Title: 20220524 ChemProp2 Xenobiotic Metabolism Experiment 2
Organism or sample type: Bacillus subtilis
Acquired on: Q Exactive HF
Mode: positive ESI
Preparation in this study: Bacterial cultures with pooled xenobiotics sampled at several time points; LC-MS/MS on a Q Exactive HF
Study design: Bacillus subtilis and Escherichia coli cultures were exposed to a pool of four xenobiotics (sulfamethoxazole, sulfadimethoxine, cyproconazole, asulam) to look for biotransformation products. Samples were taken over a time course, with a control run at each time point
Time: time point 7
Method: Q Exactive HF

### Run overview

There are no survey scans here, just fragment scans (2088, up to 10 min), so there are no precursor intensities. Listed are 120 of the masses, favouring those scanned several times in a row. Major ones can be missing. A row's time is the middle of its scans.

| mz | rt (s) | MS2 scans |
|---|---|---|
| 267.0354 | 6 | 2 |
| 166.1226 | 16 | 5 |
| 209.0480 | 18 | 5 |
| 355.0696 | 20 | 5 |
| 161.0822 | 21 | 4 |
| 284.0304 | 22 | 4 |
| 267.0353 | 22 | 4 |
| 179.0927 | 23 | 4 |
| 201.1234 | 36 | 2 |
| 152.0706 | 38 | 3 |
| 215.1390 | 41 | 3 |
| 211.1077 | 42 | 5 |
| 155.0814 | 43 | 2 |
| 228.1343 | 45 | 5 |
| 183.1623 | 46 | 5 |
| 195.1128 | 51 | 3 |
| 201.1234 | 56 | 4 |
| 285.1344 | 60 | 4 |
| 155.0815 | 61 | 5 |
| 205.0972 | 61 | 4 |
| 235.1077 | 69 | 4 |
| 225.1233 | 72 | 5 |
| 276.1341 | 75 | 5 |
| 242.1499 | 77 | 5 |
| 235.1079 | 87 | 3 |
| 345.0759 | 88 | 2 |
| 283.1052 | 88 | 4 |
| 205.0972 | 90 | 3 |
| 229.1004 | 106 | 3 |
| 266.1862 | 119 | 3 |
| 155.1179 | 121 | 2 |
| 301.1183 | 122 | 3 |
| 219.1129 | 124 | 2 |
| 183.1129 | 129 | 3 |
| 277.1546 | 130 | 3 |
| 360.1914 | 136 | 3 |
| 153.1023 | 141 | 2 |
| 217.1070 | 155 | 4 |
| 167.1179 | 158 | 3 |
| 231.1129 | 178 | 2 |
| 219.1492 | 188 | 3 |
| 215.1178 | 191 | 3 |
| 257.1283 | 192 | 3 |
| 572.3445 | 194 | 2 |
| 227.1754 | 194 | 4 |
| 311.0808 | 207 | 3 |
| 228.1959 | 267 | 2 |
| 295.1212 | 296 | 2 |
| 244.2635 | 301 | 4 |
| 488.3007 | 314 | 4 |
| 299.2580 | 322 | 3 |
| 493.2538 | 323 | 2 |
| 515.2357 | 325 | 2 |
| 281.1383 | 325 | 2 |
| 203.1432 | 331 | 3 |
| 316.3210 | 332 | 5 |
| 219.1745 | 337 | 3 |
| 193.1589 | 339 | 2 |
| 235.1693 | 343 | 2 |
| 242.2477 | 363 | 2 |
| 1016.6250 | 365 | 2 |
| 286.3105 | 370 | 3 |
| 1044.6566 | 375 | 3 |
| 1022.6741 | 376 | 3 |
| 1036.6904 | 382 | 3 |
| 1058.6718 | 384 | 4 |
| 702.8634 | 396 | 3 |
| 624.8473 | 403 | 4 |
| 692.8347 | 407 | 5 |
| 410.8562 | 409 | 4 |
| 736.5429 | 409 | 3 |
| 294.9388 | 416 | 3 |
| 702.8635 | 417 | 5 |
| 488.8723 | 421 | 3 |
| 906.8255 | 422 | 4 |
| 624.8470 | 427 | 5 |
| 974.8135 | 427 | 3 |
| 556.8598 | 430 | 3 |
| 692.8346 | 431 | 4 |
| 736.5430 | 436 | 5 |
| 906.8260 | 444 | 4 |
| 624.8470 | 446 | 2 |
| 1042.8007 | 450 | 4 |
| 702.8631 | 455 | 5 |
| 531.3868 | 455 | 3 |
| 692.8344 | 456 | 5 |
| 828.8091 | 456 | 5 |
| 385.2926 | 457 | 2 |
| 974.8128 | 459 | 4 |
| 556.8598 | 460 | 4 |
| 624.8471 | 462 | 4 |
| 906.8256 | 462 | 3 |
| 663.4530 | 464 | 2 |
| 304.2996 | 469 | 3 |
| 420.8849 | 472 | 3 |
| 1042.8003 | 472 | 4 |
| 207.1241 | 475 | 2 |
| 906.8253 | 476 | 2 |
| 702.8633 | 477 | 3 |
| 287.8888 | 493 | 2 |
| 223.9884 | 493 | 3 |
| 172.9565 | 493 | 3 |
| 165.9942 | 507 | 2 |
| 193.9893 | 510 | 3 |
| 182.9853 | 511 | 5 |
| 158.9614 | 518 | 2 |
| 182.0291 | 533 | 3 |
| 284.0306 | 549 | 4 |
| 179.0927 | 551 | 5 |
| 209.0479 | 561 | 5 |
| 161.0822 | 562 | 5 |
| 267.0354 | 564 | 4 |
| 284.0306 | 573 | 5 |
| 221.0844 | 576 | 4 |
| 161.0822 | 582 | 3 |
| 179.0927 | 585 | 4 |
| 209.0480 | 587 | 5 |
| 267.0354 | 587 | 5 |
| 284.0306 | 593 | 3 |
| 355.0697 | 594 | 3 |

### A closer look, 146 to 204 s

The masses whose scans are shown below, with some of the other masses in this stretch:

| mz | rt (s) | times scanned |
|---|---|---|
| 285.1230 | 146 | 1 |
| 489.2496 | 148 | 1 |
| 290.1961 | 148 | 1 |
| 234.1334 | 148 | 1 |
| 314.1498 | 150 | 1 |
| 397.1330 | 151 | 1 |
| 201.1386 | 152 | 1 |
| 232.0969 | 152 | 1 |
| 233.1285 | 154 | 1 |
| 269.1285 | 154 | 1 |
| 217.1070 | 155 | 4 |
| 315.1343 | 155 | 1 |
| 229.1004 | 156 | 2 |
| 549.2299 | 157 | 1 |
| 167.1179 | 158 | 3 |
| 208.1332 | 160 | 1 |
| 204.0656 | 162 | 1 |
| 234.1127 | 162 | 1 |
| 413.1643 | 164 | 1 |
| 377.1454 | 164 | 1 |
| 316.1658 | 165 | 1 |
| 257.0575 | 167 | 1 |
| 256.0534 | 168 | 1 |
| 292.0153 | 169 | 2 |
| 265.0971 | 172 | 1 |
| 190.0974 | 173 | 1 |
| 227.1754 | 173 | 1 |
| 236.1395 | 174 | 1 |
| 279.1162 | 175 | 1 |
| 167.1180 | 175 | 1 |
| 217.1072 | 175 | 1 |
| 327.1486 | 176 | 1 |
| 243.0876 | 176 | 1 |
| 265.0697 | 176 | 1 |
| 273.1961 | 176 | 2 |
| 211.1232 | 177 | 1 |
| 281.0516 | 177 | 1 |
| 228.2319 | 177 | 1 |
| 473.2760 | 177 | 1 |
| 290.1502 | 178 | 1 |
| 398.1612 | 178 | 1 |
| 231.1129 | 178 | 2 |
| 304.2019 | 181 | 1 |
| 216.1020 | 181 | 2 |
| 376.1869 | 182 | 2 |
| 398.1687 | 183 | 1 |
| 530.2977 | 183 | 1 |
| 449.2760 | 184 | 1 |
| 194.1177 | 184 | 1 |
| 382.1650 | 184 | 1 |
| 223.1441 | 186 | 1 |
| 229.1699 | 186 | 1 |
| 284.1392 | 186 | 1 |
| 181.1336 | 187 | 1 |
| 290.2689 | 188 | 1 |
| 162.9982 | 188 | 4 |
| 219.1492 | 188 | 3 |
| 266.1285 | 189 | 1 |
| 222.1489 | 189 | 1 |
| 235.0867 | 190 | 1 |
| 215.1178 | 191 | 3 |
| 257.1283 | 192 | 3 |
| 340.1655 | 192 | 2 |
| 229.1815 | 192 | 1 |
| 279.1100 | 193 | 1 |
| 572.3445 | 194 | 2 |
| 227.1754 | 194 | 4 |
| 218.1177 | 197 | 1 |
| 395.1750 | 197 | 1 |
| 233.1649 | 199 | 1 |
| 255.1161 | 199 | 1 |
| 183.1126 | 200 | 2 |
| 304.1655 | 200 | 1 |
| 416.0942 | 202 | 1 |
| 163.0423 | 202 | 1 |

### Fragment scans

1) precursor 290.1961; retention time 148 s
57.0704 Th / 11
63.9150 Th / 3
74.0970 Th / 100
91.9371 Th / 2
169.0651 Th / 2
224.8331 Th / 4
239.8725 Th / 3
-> Composition C14H28NO5+; not identified further.
Peak formulas, by exact mass: 57.0704 = C4H9+; 74.0970 = C4H12N+

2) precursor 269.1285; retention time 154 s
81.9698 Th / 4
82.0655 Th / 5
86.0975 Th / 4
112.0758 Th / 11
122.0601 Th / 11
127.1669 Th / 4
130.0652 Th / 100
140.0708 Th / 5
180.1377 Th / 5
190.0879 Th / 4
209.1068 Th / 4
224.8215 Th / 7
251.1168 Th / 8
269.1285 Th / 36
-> Composition C16H17N2O2+; not identified further.
Peak formulas, by exact mass: 82.0655 = C5H8N+ (loss of C11H9NO2); 112.0758 = C6H10NO+ (loss of C10H7NO); 122.0601 = C7H8NO+ (loss of C9H9NO); 130.0652 = C9H8N+ (loss of C7H9NO2); 140.0708 = C7H10NO2+ (loss of C9H7N); 209.1068 = C14H13N2+ (loss of C2H4O2); 269.1285 = C16H17N2O2+ (precursor)

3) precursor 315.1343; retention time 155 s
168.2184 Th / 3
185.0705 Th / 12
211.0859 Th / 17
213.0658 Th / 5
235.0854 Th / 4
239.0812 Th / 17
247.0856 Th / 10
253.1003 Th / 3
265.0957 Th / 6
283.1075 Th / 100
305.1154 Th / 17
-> Ion C17H19N2O4+, likely [M+H]+ of C17H18N2O4; structure open. Likely class: Harmala alkaloids.
Peak formulas, by exact mass: 185.0705 = C11H9N2O+ (loss of C6H10O3); 211.0859 = C13H11N2O+ (loss of C4H8O3); 213.0658 = C12H9N2O2+ (loss of C5H10O2); 239.0812 = C14H11N2O2+ (loss of C3H8O2); 283.1075 = C16H15N2O3+ (loss of CH4O)
Ranked candidates for C17H18N2O4 [M+H]+: COC(CC(=O)c1nccc2c1[nH]c1ccccc12)C(O)CO (in silico) 0.18; other 0.82

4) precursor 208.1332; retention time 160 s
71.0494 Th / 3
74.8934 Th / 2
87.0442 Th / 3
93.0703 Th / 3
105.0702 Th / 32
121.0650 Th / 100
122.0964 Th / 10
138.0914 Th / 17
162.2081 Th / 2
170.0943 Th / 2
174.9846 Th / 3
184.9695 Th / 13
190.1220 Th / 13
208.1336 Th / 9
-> Composition C12H18NO2+; not identified further. Likely class: Phenols.
Peak formulas, by exact mass: 105.0702 = C8H9+ (loss of C4H9NO2); 121.0650 = C8H9O+ (loss of C4H9NO); 122.0964 = C8H12N+ (loss of C4H6O2); 138.0914 = C8H12NO+ (loss of C4H6O); 190.1220 = C12H16NO+ (loss of H2O); 208.1336 = C12H18NO2+ (precursor)

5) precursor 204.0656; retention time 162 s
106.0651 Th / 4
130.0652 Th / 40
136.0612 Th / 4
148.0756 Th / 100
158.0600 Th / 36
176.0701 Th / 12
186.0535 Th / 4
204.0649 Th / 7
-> Ion C11H10NO3+, likely [M+H]+ of C11H9NO3; structure open.
Peak formulas, by exact mass: 106.0651 = C7H8N+ (loss of C4H2O3); 130.0652 = C9H8N+ (loss of C2H2O3); 148.0756 = C9H10NO+ (loss of C2O2); 158.0600 = C10H8NO+ (loss of CH2O2); 176.0701 = C10H10NO2+ (loss of CO); 204.0649 = C11H10NO3+ (precursor)

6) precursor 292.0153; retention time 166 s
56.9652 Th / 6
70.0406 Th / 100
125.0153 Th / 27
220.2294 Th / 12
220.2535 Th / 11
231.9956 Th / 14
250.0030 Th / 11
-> Ion C10H11KN3O3S+, likely [M+K]+ of C10H11N3O3S; structure open. Likely class: Benzene and substituted derivatives. Another ion of the same compound would help confirm this.

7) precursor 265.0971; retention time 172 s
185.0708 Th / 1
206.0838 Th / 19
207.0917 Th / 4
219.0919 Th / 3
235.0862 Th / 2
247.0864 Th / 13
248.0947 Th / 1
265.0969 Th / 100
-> Likely Perlolyrine, OCc1ccc(-c2nccc3c2[nH]c2ccccc23)o1 (C16H12N2O2, [M+H]+).
Peak formulas, by exact mass: 185.0708 = C11H9N2O+ (loss of C5H4O); 206.0838 = C14H10N2+•; 207.0917 = C14H11N2+ (loss of C2H2O2); 219.0919 = C15H11N2+ (loss of CH2O2); 235.0862 = C15H11N2O+ (loss of CH2O); 247.0864 = C16H11N2O+ (loss of H2O); 265.0969 = C16H13N2O2+ (precursor)
Ranked candidates for C16H12N2O2 [M+H]+: Perlolyrine, OCc1ccc(-c2nccc3c2[nH]c2ccccc23)o1 0.74; other 0.26

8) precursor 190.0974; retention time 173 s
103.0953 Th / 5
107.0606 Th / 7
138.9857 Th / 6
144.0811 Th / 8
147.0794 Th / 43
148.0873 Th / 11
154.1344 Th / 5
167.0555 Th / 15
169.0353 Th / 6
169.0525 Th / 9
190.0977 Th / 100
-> Ion C10H12N3O+, likely [M+H]+ of C10H11N3O; structure open.
Peak formulas, by exact mass: 107.0606 = C6H7N2+ (loss of C4H5NO); 147.0794 = C8H9N3+•; 148.0873 = C8H10N3+ (loss of C2H2O); 190.0977 = C10H12N3O+ (precursor)

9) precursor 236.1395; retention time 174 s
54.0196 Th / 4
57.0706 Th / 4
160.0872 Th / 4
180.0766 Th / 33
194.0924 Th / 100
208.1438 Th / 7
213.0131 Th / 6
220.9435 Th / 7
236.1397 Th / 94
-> Tentative composition C12H18N3O2+.
Peak formulas, by exact mass: 57.0706 = C4H9+ (loss of C8H9N3O2); 160.0872 = C9H10N3+ (loss of C3H8O2); 180.0766 = C8H10N3O2+ (loss of C4H8); 194.0924 = C9H12N3O2+ (loss of C3H6); 208.1438 = C11H18N3O+ (loss of CO); 236.1397 = C12H18N3O2+ (precursor)

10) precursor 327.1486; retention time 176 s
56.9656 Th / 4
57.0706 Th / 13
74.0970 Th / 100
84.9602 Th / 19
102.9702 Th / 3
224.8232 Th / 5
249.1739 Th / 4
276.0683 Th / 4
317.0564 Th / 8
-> Fragments with one fitting formula: 74.0970 C4H12N+. Ranked ion formulas (unconfirmed): C22H19N2O+, score 0.19. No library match.

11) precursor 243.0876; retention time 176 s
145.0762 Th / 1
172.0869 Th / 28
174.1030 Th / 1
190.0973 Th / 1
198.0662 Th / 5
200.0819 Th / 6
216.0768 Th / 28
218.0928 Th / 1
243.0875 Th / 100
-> Putatively lumichrome (C12H10N4O2, [M+H]+): Cc1cc2nc3[nH]c(=O)[nH]c(=O)c3nc2cc1C. Belongs to Organoheterocyclic compounds > Pteridines and derivatives.
Peak formulas, by exact mass: 172.0869 = C10H10N3+ (loss of C2HNO2); 198.0662 = C11H8N3O+ (loss of CH3NO); 200.0819 = C11H10N3O+ (loss of HNCO); 216.0768 = C11H10N3O2+ (loss of HCN); 243.0875 = C12H11N4O2+ (precursor)

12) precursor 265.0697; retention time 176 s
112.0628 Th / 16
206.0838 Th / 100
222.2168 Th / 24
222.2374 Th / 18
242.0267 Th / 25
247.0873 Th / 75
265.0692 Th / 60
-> Appears at about the same time as scan 11, and together they fit one molecule, C12H10N4O2, as [M+H]+ there and [M+Na]+ here. The ion is then C12H10N4NaO2+.

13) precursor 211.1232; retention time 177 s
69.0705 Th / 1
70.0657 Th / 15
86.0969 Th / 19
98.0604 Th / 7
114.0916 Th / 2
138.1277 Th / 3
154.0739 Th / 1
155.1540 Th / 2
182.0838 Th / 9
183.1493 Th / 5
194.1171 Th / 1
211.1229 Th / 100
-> Ion C14H15N2+, likely [M+H]+ of C14H14N2; structure open.

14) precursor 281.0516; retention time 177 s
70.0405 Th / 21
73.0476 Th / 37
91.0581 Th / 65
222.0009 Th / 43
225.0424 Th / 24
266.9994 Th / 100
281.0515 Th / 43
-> Likely siloxane background ion.

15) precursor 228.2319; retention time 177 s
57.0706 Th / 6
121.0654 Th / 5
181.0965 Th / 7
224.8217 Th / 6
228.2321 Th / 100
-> Tentative composition C14H30NO+.

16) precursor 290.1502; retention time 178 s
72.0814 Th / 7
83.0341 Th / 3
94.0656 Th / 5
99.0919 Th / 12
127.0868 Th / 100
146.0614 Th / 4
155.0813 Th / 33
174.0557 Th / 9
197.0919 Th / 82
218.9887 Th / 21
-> Ion C15H20N3O3+, likely [M+H]+ of C15H19N3O3; structure open.
Peak formulas, by exact mass: 72.0814 = C4H10N+; 94.0656 = C6H8N+ (loss of C9H12N2O3); 99.0919 = C5H11N2+ (loss of C10H9NO3); 127.0868 = C6H11N2O+ (loss of C9H9NO2); 155.0813 = C7H11N2O2+ (loss of C8H9NO); 174.0557 = C10H8NO2+ (loss of C5H12N2O); 197.0919 = C9H13N2O3+ (loss of C6H7N)

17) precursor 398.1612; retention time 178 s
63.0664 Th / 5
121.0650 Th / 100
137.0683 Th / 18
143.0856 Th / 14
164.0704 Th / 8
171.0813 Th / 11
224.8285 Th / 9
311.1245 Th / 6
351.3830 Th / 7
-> Fragments with one fitting formula: 143.0856 C11H11+, 121.0650 C8H9O+. Formula: undetermined. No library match.

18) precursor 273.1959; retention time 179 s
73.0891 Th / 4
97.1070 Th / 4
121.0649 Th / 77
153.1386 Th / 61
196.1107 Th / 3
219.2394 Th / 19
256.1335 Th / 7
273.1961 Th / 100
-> Tentative composition C17H25N2O+.
Peak formulas, by exact mass: 121.0649 = C8H9O+ (loss of C9H16N2); 153.1386 = C9H17N2+ (loss of C8H8O); 273.1961 = C17H25N2O+ (precursor)

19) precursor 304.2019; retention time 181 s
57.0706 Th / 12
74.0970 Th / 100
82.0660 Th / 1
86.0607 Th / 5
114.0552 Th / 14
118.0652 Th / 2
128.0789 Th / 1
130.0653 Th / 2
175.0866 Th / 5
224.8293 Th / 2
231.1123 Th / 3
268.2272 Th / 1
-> Ranked ion formulas (unconfirmed): C17H26N3O2+, score 0.87. If right, neutral C17H25N3O2, [M+H]+. If C17H26N3O2+: assigned product ions: 175.0866 C10H11N2O+, 114.0552 C5H8NO2+, 86.0607 C4H8NO+, 74.0970 C4H12N+, 57.0706 C4H9+. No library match.

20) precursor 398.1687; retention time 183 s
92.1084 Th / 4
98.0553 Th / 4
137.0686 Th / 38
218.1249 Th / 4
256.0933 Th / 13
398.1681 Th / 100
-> Tentative composition C19H25N3NaO5+. This scan alone may not settle the call.
Peak formulas, by exact mass: 137.0686 = C5H10N2NaO+; 256.0933 = C10H14N3O5+ (loss of C9H11Na); 398.1681 = C19H25N3NaO5+ (precursor)

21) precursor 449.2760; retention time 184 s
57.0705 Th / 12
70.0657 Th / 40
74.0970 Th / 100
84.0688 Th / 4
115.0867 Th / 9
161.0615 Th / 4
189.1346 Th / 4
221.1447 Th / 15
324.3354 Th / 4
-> Fragments with one fitting formula: 115.0867 C5H11N2O+, 74.0970 C4H12N+, 70.0657 C4H8N+, 57.0705 C4H9+. Often a marker: 70.0657 (proline immonium); isomers are possible. Formula: undetermined. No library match.

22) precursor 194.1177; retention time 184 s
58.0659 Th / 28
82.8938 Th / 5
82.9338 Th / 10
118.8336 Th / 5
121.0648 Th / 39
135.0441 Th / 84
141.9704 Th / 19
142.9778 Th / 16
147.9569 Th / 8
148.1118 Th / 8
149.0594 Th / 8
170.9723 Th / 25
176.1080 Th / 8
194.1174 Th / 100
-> Ion C11H16NO2+, likely [M+H]+ of C11H15NO2; structure open. This scan alone may not settle the call.
Peak formulas, by exact mass: 58.0659 = C3H8N+ (loss of C8H8O2); 121.0648 = C8H9O+ (loss of C3H7NO); 135.0441 = C8H7O2+ (loss of C3H9N); 148.1118 = C10H14N+ (loss of CH2O2); 149.0594 = C9H9O2+ (loss of C2H7N); 176.1080 = C11H14NO+ (loss of H2O); 194.1174 = C11H16NO2+ (precursor)
Ranked candidates for C11H15NO2 [M+H]+: 2-phenyl-2-(propylamino)acetic acid, CCCNC(C(=O)O)c1ccccc1 0.32; other 0.68

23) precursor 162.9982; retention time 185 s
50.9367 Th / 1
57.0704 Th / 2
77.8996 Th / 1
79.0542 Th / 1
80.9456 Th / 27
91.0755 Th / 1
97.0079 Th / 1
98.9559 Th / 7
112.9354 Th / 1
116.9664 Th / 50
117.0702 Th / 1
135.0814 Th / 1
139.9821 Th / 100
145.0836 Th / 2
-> Likely inorganic or metal-containing ion.

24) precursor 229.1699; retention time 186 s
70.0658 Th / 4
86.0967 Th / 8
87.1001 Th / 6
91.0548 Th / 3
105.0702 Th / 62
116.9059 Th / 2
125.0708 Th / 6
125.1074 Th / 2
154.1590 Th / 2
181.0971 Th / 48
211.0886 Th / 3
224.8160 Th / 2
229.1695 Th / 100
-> Composition C15H21N2+; not identified further.
Peak formulas, by exact mass: 70.0658 = C4H8N+ (loss of C11H13N); 86.0967 = C5H12N+ (loss of C10H9N); 91.0548 = C7H7+ (loss of C8H14N2); 105.0702 = C8H9+ (loss of C7H12N2); 229.1695 = C15H21N2+ (precursor)

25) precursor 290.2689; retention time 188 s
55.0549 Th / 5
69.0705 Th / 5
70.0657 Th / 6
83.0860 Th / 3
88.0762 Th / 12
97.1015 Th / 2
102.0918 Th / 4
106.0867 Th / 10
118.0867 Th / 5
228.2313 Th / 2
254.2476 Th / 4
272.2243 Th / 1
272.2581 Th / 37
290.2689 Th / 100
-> Ion C16H36NO3+, likely [M+H]+ of C16H35NO3; structure open. Likely class: Organonitrogen compounds.
Peak formulas, by exact mass: 55.0549 = C4H7+; 69.0705 = C5H9+; 70.0657 = C4H8N+; 83.0860 = C6H11+; 88.0762 = C4H10NO+; 97.1015 = C7H13+; 102.0918 = C5H12NO+ (loss of C11H24O2); 106.0867 = C4H12NO2+ (loss of C12H24O); 118.0867 = C5H12NO2+ (loss of C11H24O); 254.2476 = C16H32NO+ (loss of 2 H2O); 272.2581 = C16H34NO2+ (loss of H2O); 290.2689 = C16H36NO3+ (precursor)
Ranked candidates for C16H35NO3 [M+H]+: 1-[bis(2-hydroxyethyl)amino]dodecan-2-ol, CCCCCCCCCCC(O)CN(CCO)CCO 0.14; other 0.86

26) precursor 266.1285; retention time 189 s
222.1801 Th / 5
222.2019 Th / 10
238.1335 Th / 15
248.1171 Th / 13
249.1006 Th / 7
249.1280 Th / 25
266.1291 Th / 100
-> Composition C16H16N3O+; not identified further. This scan alone may not settle the call.

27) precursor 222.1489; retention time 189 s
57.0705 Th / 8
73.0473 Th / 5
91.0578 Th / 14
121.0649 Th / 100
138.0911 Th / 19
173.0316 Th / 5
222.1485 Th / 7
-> Composition C13H20NO2+; not identified further. Likely class: Phenols.
Peak formulas, by exact mass: 57.0705 = C4H9+ (loss of C9H11NO2); 121.0649 = C8H9O+ (loss of C5H11NO); 138.0911 = C8H12NO+ (loss of C5H8O); 222.1485 = C13H20NO2+ (precursor)

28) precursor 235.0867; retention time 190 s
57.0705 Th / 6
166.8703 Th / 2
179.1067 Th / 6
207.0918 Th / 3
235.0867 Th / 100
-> Composition C15H11N2O+; not identified further. This scan alone may not settle the call.

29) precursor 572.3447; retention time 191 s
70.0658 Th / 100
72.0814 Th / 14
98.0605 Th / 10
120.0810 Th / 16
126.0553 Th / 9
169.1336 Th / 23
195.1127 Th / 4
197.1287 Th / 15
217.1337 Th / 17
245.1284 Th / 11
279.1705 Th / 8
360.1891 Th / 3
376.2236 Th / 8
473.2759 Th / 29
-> [M+H]+ of C30H45N5O6; a weak lead is CC(C)CC(NC(=O)C(Cc1ccccc1)NC(=O)C1CCCN1C(=O)C1CCCN1C(=O)C(N)C(C)C)C(=O)O or something close to it. Likely class: Polypeptides.
Peak formulas, by exact mass: 70.0658 = C4H8N+; 72.0814 = C4H10N+; 98.0605 = C5H8NO+; 120.0810 = C8H10N+; 126.0553 = C6H8NO2+; 169.1336 = C9H17N2O+; 197.1287 = C10H17N2O2+; 217.1337 = C13H17N2O+; 245.1284 = C14H17N2O2+; 279.1705 = C15H23N2O3+; 376.2236 = C20H30N3O4+ (loss of C10H16N2O2); 473.2759 = C25H37N4O5+ (loss of C5H9NO)

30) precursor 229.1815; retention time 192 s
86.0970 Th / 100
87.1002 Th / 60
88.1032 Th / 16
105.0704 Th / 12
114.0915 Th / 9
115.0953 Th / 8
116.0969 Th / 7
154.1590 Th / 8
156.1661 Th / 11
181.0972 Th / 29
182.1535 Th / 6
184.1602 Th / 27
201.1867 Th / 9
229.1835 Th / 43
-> Tentative composition C12H23N2O2+. The selected precursor is its M+2 isotope peak.

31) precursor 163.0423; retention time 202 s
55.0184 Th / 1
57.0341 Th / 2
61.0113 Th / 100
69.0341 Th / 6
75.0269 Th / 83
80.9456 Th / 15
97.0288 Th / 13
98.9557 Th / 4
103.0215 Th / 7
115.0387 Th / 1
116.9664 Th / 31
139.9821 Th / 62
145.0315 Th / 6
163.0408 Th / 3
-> Tentatively 5-methylsulfanyl-3-oxopentanoic acid, CSCCC(=O)CC(=O)O (C6H10O3S, [M+H]+).
Peak formulas, by exact mass: 61.0113 = C2H5S+ (loss of C4H6O3); 69.0341 = C4H5O+ (loss of C2H6O2S); 75.0269 = C3H7S+ (loss of C3H4O3); 97.0288 = C5H5O2+; 103.0215 = C4H7OS+ (loss of C2H4O2); 145.0315 = C6H9O2S+ (loss of H2O); 163.0408 = C6H11O3S+ (precursor)
Ranked candidates for C6H10O3S [M+H]+: 5-methylsulfanyl-3-oxopentanoic acid, CSCCC(=O)CC(=O)O 0.54; other 0.46

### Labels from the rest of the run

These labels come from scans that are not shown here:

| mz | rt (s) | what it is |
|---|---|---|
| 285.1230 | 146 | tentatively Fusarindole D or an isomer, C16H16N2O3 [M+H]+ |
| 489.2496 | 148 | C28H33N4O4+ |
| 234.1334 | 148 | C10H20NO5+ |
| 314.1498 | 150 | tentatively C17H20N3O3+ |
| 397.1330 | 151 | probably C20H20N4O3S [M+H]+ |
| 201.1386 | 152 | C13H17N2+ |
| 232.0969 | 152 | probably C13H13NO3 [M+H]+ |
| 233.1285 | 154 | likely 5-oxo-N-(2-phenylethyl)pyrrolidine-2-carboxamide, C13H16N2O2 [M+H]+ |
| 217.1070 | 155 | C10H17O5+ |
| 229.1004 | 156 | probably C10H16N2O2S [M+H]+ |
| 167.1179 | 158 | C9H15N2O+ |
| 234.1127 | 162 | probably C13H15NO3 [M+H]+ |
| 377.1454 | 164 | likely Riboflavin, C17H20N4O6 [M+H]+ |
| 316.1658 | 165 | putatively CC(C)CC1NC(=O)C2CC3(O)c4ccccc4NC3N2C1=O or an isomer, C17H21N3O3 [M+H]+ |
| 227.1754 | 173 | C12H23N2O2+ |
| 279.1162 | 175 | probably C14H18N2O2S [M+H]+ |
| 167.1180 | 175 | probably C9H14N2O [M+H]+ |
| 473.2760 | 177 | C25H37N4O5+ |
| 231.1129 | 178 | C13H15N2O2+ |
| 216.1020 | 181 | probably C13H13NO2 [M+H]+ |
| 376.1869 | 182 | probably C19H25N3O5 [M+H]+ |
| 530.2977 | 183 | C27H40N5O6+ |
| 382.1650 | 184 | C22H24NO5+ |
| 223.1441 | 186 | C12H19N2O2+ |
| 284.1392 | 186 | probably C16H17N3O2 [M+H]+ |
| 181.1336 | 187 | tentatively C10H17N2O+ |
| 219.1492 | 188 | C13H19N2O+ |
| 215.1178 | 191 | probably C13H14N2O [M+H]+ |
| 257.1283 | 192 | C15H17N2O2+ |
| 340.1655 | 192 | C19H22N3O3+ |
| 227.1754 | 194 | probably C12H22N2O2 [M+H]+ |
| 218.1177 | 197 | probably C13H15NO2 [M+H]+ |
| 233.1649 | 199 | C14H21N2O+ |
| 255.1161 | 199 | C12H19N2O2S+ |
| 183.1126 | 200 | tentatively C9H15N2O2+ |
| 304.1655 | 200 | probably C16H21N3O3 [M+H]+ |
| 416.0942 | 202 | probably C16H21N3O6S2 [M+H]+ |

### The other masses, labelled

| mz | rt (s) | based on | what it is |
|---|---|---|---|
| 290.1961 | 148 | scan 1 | C14H28NO5+ |
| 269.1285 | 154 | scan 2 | C16H17N2O2+ |
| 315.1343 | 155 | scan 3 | probably C17H18N2O4 [M+H]+ |
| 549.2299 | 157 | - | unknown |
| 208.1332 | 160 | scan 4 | C12H18NO2+ |
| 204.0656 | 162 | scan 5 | probably C11H9NO3 [M+H]+ |
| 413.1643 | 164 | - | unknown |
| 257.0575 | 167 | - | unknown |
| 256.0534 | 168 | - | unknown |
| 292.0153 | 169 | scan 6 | probably C10H11N3O3S [M+K]+ |
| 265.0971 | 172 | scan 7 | likely Perlolyrine, C16H12N2O2 [M+H]+ |
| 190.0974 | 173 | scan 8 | probably C10H11N3O [M+H]+ |
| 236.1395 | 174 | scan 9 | tentatively C12H18N3O2+ |
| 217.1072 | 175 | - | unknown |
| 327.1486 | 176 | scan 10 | unknown |
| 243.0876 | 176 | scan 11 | putatively lumichrome, C12H10N4O2 [M+H]+ |
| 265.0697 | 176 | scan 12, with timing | probably [M+Na]+ of the molecule that gives 243.0876 (putatively lumichrome) |
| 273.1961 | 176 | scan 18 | tentatively C17H25N2O+ |
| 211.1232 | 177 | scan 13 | probably C14H14N2 [M+H]+ |
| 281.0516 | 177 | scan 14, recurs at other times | probably a siloxane background ion (perhaps background, or a peak's tail) |
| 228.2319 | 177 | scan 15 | tentatively C14H30NO+ |
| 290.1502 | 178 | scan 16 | probably C15H19N3O3 [M+H]+ |
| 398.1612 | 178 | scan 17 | unknown |
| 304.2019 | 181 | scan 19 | unknown |
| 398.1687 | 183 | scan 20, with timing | probably [M+Na]+ of the molecule that gives 376.1869 (C19H25N3O5) |
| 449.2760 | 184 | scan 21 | unknown |
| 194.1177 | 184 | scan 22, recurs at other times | probably C11H15NO2 [M+H]+ (perhaps background, or a peak's tail) |
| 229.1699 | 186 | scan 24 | C15H21N2+ |
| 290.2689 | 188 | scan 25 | probably C16H35NO3 [M+H]+ |
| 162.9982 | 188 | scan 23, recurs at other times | probably an inorganic or metal-containing ion (perhaps background, or a peak's tail) |
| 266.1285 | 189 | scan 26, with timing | probably [M+H-H2O]+ of the molecule that gives 284.1392 (C16H17N3O2) |
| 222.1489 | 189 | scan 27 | C13H20NO2+ |
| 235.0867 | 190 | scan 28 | probably C15H11N2O+ |
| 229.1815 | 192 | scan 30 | perhaps an isotope peak of C12H23N2O2+ |
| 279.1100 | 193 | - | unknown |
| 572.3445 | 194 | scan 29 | tentatively CC(C)CC(NC(=O)C(Cc1ccccc1)NC(=O)C1CCCN1C(=O)C1CCCN1C(=O)C(N)C(C)C)C(=O)O or an isomer, C30H45N5O6 [M+H]+ |
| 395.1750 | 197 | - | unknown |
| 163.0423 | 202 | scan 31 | tentatively 5-methylsulfanyl-3-oxopentanoic acid, C6H10O3S [M+H]+ |

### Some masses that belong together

- At 176 s, 2 masses probably come from one molecule, putatively lumichrome (C12H10N4O2): 243.0876 [M+H]+ and 265.0697 [M+Na]+.
- At 182 s, 2 masses probably come from one molecule, C19H25N3O5: 376.1869 [M+H]+ and 398.1687 [M+Na]+.
- At 186 s, 2 masses probably come from one molecule, C16H17N3O2: 284.1392 [M+H]+ and 266.1285 [M+H-H2O]+.